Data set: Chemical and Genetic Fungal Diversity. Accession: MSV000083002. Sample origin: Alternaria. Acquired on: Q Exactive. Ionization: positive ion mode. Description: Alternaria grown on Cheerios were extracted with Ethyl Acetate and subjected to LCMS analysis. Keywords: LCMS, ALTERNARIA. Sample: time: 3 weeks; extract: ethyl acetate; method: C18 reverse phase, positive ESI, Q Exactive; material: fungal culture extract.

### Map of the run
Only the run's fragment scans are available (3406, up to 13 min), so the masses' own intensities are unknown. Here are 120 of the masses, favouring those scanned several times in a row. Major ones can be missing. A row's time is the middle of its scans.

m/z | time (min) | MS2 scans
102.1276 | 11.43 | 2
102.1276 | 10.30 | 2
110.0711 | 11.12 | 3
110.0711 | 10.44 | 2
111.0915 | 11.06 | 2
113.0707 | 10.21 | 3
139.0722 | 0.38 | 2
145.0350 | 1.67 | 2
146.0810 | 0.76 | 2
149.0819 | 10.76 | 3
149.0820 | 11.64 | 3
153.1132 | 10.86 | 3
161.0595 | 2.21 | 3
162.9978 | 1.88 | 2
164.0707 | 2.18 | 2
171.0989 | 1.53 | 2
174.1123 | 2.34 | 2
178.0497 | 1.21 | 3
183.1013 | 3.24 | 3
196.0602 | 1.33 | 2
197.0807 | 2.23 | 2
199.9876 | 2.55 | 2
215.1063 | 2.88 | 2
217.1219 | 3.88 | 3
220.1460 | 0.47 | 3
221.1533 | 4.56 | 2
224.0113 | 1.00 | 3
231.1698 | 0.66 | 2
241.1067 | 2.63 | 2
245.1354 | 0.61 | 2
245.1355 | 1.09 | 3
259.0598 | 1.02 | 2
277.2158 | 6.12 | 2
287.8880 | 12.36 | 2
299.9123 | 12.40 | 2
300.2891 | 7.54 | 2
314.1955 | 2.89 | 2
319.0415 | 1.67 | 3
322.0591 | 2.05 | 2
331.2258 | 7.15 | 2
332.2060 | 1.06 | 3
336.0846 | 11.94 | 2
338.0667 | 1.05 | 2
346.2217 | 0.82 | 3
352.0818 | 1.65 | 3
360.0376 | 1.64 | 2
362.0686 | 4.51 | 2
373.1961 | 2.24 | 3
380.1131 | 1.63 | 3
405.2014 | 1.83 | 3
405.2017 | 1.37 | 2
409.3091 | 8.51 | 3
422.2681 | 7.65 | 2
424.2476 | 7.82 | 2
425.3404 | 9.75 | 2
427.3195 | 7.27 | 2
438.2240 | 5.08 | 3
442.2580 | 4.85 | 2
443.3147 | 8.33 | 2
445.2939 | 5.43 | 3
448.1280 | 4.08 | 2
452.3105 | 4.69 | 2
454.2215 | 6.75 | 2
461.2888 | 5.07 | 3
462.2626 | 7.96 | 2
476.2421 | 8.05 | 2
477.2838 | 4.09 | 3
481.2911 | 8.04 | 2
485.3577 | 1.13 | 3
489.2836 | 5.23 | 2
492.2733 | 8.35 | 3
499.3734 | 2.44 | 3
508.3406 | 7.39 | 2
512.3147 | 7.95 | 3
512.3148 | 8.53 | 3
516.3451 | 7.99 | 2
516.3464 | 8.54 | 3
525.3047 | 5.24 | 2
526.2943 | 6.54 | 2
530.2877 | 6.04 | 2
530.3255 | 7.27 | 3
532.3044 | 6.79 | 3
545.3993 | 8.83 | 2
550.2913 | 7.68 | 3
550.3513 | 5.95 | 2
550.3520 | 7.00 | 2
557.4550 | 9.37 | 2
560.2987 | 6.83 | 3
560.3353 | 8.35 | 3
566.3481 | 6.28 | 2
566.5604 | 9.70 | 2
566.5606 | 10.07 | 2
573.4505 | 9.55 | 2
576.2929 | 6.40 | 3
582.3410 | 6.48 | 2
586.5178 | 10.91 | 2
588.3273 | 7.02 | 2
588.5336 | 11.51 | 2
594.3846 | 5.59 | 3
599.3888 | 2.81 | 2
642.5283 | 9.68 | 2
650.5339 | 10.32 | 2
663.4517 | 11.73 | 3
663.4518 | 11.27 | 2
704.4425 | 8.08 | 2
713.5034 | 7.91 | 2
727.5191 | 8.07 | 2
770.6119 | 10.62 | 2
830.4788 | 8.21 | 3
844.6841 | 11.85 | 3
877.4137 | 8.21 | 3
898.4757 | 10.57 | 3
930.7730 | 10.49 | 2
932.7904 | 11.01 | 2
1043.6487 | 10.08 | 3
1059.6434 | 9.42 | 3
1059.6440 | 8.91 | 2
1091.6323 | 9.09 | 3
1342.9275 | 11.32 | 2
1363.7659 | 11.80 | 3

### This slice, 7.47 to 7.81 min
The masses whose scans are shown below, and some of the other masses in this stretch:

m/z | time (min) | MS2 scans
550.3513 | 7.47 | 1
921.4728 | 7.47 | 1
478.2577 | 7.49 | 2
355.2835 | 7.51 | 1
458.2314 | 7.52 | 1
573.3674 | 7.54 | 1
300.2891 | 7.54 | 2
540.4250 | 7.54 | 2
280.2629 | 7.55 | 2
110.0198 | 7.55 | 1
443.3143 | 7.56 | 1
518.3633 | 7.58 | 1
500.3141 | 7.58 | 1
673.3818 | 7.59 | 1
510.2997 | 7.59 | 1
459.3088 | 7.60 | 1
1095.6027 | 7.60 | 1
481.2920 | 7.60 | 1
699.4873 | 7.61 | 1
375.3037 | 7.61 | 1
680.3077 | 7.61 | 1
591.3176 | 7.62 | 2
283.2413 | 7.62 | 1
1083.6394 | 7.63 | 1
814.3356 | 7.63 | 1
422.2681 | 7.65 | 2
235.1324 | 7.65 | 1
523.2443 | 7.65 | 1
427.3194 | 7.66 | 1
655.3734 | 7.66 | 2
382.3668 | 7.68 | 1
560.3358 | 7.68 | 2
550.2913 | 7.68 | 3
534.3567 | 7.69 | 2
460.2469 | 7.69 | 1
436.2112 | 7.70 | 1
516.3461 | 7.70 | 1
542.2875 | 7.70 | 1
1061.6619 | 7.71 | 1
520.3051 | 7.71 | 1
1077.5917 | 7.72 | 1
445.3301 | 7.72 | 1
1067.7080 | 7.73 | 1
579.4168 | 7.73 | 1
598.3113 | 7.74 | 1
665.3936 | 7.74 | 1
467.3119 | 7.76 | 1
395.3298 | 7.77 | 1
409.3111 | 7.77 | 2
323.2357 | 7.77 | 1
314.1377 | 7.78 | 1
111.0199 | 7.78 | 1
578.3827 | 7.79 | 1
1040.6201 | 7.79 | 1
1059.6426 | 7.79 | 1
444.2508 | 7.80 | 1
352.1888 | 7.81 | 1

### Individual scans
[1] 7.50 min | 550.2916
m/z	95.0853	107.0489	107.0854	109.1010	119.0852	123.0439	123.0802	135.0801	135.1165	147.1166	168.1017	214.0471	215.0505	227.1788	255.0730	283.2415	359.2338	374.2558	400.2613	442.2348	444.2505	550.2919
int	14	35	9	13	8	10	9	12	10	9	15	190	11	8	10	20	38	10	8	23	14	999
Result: Tentative composition C34H41NNaO4+. This ion alone may not settle the call.

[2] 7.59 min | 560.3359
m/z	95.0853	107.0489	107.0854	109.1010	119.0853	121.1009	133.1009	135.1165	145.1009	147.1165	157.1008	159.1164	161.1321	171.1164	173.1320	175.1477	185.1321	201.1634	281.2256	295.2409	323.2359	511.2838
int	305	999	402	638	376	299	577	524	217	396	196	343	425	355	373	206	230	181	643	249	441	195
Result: Ranked ion formulas (unconfirmed): C35H46NO5+, score 0.74. Assuming C35H46NO5+: fragment formulas: 323.2359 C23H31O+, 281.2256 C21H29+, 135.1165 C10H15+, 133.1009 C10H13+, 109.1010 C8H13+, 107.0489 C7H7O+. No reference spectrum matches.

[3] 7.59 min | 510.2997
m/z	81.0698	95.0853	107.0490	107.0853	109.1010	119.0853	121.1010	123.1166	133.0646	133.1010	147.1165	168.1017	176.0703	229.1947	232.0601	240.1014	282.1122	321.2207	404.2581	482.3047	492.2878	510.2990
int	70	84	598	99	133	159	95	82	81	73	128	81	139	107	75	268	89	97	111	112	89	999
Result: Neutral losses: CO to 482.3047. Tentative composition C34H40NO3+. This ion alone may not settle the call.

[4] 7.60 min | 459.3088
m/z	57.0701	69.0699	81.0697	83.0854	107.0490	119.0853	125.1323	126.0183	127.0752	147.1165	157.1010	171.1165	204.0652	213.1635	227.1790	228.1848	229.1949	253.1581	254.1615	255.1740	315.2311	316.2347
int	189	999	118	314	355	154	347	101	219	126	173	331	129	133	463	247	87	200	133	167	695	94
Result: C28H43O5+; most likely C28H42O5 as [M+H]+. No structure assigned.
Candidates for C28H42O5 [M+H]+, with the chance of each: Chaxine B, CC(C)C(C)C=CC(C)C1CCC2C(=CC(=O)OC3(C)CCC(O)CC3=O)C(=O)CCC21C (13%); CC(C)C(C)C=CC(C)C1CCC2C(=CC(=O)OC3CCC(C)(O)C(=O)C3)C(=O)CCC21C (5%); CC(C)C(C)C=CC(C)C1CCC2=C3C4(O)OC56CC(O)CCC5(C)C3(CCC21C)OC4O6 (3%); not listed (79%)

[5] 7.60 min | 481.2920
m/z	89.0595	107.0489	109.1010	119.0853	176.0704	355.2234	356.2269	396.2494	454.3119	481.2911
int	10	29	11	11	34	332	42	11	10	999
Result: Comes out with scan 4, and the two masses fit one molecule, C28H42O5, as [M+H]+ there and [M+Na]+ here. The ion is then C28H42NaO5+.

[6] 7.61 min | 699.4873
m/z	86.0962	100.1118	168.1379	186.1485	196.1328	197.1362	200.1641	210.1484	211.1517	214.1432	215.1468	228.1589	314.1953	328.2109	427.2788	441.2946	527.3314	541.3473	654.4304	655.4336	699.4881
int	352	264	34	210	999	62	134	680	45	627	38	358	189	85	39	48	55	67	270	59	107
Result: Neutral losses: C2H7N to 654.4304. Tentative composition C36H67N4O9+.

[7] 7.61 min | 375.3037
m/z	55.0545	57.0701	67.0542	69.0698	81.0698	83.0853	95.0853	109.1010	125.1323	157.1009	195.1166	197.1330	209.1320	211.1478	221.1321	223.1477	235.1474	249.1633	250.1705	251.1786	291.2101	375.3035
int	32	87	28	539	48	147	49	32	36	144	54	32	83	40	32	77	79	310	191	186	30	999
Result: Ion formula C28H39+; adduct and structure open.

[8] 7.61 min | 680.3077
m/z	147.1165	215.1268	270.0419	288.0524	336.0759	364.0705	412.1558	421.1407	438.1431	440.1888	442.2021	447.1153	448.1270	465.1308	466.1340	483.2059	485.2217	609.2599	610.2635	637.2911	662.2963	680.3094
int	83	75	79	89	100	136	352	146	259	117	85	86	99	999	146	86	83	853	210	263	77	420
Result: Low-mass fragments fit 147.1165 C11H15+. No formula scored well. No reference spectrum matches.

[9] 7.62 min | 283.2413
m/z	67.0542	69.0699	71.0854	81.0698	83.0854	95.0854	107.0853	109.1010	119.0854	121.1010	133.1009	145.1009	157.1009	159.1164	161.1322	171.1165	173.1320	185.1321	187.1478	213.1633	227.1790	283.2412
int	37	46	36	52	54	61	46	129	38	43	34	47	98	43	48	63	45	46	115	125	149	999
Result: Neutral losses: C4H8 to 227.1790. Assigned ions: 227.1790 C17H23+, 109.1010 C8H13+. Tentative composition C21H31+.

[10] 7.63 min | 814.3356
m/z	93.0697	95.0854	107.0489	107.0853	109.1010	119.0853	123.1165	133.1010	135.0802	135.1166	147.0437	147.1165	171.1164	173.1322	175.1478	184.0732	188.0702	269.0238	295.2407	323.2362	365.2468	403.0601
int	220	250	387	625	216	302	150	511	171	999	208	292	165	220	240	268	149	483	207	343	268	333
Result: Low-mass fragments fit 135.1166 C10H15+, 133.1010 C10H13+, 119.0853 C9H11+, 107.0853 C8H11+, 107.0489 C7H7O+. No formula scored well. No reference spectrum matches.

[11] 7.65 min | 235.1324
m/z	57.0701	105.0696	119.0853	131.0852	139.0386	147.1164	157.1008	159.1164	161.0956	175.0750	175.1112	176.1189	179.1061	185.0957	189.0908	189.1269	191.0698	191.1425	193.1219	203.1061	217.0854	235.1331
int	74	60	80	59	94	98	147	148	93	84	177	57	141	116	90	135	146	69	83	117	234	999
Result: Neutral losses: CH4O to 203.1061, CH2O2 to 189.1269, C2H6O to 189.0908, C2H4O2 to 175.1112. C14H19O3+; most likely C14H18O3 as [M+H]+. No structure assigned. Class: Pyrans.
Candidates for C14H18O3 [M+H]+, with the chance of each: Phomenin B, CC=C(C)C=C(C)c1cc(OC)c(C)c(=O)o1 (28%); CC=C(C)C=C(C)c1oc(=O)cc(OC)c1C (14%); CCC=C(C)C=Cc1cc(OC)c(C)c(=O)o1 (4%); not listed (54%)

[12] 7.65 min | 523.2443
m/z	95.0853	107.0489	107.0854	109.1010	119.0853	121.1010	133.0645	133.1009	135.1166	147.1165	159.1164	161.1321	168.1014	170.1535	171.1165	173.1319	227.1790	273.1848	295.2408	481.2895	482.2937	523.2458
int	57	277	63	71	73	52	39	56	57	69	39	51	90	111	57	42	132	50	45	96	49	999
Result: Low-mass fragments fit 170.1535 C10H20NO+, 147.1165 C11H15+, 119.0853 C9H11+, 109.1010 C8H13+, 107.0489 C7H7O+. No formula scored well. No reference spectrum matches.

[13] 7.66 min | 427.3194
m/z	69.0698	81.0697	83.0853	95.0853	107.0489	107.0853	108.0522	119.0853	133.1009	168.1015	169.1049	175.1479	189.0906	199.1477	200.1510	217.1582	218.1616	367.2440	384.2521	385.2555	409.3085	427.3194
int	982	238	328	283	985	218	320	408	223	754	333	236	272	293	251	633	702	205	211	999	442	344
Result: Neutral losses: H2O to 409.3085. Assigned product ions: 217.1582 C15H21O+, 107.0489 C7H7O+, 69.0698 C5H9+. Ion formula C28H43O3+; adduct and structure open.

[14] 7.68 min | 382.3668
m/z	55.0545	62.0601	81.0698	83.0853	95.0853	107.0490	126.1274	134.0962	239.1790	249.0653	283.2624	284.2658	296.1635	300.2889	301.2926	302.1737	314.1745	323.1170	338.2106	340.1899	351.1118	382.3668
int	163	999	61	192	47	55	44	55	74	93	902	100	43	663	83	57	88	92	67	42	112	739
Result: Peaks explained: 283.2624 C18H35O2+, 62.0601 C2H8NO+. Level 3: NAE 22:1 | C24H47NO2 | [M+H]+.

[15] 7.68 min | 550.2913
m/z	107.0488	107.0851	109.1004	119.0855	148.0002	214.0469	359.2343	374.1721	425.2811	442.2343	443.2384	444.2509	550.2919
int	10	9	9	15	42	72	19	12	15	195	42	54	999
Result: Tentative composition C34H41NNaO4+. This ion alone may not settle the call.

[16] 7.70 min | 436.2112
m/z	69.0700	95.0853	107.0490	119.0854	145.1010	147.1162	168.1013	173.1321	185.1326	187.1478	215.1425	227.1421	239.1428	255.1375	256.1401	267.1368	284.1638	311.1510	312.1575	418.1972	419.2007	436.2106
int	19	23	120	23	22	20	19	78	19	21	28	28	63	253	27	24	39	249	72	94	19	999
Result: Tentative composition C26H30NO5+.

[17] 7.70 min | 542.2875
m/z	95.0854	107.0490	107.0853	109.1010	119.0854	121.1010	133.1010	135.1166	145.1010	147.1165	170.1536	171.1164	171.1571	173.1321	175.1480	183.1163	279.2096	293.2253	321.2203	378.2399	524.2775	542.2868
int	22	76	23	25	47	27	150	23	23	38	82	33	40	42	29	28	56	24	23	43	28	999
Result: Neutral losses: H2O to 524.2775. C32H41NNaO5+; most likely C32H41NO5 as [M+Na]+. No structure assigned. This ion alone may not settle the call.

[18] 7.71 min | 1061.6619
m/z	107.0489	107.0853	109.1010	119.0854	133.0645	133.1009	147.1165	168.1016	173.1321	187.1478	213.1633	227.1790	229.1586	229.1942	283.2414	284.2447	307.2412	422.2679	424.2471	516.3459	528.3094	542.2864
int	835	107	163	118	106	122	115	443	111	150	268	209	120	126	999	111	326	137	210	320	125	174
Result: Low-mass fragments fit 147.1165 C11H15+, 133.1009 C10H13+, 119.0854 C9H11+, 109.1010 C8H13+, 107.0489 C7H7O+. No formula scored well. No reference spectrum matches.

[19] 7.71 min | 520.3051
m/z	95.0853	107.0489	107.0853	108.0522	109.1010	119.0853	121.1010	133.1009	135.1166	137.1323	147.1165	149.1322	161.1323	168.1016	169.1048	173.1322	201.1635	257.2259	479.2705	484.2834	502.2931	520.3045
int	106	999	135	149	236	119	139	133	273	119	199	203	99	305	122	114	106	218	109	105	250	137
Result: Comes out with scan 17, and together they fit one molecule, C32H41NO5, as [M+Na]+ there and [M+H]+ here. That would make the ion C32H42NO5+.

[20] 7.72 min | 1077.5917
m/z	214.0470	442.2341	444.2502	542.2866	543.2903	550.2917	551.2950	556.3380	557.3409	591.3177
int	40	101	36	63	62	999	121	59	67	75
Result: Tentative composition C68H82N2NaO8+. This ion alone may not settle the call. Much of the strong signal is not assigned to this ion.

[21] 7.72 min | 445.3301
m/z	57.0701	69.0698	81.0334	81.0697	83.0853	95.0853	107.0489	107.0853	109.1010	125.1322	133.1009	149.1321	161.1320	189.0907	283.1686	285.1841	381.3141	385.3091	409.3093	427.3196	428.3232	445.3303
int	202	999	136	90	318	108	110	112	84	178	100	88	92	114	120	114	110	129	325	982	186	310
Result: Ion formula C28H45O4+; adduct and structure open.

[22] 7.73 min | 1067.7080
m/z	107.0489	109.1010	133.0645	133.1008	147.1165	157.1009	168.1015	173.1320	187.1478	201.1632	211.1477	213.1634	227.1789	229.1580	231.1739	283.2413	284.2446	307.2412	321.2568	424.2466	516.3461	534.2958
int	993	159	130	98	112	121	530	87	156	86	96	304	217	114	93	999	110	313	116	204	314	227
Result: Low-mass fragments fit 157.1009 C12H13+, 147.1165 C11H15+, 133.1008 C10H13+, 109.1010 C8H13+, 107.0489 C7H7O+. No formula scored well. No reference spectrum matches.

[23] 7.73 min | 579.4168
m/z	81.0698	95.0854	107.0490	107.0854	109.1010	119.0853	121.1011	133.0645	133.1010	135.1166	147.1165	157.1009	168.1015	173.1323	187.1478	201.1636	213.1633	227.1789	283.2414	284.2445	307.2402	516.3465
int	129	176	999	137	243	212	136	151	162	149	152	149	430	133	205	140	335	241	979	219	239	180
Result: Low-mass fragments fit 133.1010 C10H13+, 119.0853 C9H11+, 109.1010 C8H13+, 107.0490 C7H7O+, 95.0854 C7H11+. No formula scored well. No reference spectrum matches.

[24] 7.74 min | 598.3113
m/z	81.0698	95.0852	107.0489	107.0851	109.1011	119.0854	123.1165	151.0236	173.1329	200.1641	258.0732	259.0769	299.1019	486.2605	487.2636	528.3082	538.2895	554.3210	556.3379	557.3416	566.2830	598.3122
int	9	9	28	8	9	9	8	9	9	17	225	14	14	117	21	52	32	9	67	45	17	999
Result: Neutral losses: C2H4O2 to 538.2895. Low-mass fragments fit 107.0489 C7H7O+. Ranked ion formulas (unconfirmed): C32H44N3O8+, score 0.09. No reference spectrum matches.

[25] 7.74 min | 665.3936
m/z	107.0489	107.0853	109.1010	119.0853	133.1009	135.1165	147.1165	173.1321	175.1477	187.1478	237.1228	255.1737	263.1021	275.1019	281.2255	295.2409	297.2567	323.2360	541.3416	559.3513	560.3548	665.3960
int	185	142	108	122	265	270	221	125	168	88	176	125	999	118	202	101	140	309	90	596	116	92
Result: Low-mass fragments fit 147.1165 C11H15+, 135.1165 C10H15+, 133.1009 C10H13+, 107.0853 C8H11+, 107.0489 C7H7O+. Ranked ion formulas (unconfirmed): C42H53N2O5+, score 0.16. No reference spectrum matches.

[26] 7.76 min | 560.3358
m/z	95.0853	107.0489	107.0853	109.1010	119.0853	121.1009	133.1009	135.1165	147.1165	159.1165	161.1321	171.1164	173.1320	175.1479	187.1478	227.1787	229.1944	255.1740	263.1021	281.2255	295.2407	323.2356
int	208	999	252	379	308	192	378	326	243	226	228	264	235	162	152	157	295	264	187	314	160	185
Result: Low-mass fragments fit 135.1165 C10H15+, 133.1009 C10H13+, 119.0853 C9H11+, 109.1010 C8H13+, 107.0489 C7H7O+. Ranked ion formulas (unconfirmed): C35H46NO5+, score 0.74. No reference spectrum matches.

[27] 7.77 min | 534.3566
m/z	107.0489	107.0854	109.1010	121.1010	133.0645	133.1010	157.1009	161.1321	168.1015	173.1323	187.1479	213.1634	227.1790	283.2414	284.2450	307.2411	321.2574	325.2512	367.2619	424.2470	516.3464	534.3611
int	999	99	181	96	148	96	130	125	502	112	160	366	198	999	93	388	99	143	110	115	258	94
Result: The ion is best explained as C34H48NO4+.

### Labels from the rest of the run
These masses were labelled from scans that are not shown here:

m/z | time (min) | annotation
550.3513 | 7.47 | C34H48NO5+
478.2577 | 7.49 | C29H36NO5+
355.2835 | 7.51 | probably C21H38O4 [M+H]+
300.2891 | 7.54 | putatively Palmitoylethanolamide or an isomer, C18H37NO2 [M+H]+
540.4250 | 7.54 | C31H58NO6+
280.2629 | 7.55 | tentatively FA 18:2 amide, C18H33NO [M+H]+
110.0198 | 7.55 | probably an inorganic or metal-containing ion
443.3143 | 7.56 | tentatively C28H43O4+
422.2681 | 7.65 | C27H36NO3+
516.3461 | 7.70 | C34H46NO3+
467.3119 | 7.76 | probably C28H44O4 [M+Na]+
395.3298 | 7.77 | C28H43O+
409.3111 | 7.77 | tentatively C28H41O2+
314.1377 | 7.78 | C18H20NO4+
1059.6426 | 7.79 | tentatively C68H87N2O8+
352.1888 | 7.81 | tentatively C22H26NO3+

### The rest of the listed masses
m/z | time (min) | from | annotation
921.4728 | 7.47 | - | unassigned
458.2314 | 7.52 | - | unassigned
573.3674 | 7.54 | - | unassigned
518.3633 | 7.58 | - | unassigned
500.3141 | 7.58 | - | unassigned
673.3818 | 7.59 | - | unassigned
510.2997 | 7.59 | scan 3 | tentatively C34H40NO3+
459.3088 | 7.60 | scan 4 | probably C28H42O5 [M+H]+
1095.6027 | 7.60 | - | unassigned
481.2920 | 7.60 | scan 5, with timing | probably [M+Na]+ of the molecule that gives 459.3088 (C28H42O5)
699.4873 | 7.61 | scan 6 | tentatively C36H67N4O9+
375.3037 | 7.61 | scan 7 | C28H39+
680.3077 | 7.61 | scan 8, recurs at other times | unassigned (perhaps background, or a peak's tail)
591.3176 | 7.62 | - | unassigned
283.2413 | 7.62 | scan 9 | tentatively C21H31+
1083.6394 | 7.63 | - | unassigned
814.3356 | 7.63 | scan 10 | unassigned
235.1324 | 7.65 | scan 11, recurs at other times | probably C14H18O3 [M+H]+ (perhaps background, or a peak's tail)
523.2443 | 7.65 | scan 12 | unassigned
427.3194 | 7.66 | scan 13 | C28H43O3+
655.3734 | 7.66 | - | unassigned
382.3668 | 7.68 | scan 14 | NAE 22:1, C24H47NO2 [M+H]+
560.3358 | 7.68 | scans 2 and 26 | unassigned
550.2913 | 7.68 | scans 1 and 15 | tentatively C34H41NNaO4+
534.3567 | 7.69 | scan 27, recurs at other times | C34H48NO4+ (perhaps background, or a peak's tail)
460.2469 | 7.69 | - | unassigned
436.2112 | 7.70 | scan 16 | tentatively C26H30NO5+
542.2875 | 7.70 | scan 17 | probably C32H41NO5 [M+Na]+
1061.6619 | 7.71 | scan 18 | unassigned
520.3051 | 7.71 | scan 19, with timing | probably [M+H]+ of the molecule that gives 542.2875 (C32H41NO5)
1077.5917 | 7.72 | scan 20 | tentatively C68H82N2NaO8+ (the spectrum may be mixed)
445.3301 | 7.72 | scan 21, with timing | probably [M+H]+ of the molecule that gives 467.3119 (C28H44O4)
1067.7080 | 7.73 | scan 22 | unassigned
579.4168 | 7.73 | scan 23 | unassigned
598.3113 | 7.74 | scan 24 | unassigned
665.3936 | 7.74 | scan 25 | unassigned
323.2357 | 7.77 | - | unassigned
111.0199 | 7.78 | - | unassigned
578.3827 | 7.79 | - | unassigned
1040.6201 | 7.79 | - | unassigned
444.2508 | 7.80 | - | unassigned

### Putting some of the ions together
- At 7.60 min, 2 masses probably come from one molecule, C28H42O5: 459.3088 [M+H]+ and 481.2920 [M+Na]+.
- At 7.70 min, 2 masses probably come from one molecule, C32H41NO5: 542.2875 [M+Na]+ and 520.3051 [M+H]+.
- At 7.76 min, 2 masses probably come from one molecule, C28H44O4: 467.3119 [M+Na]+ and 445.3301 [M+H]+.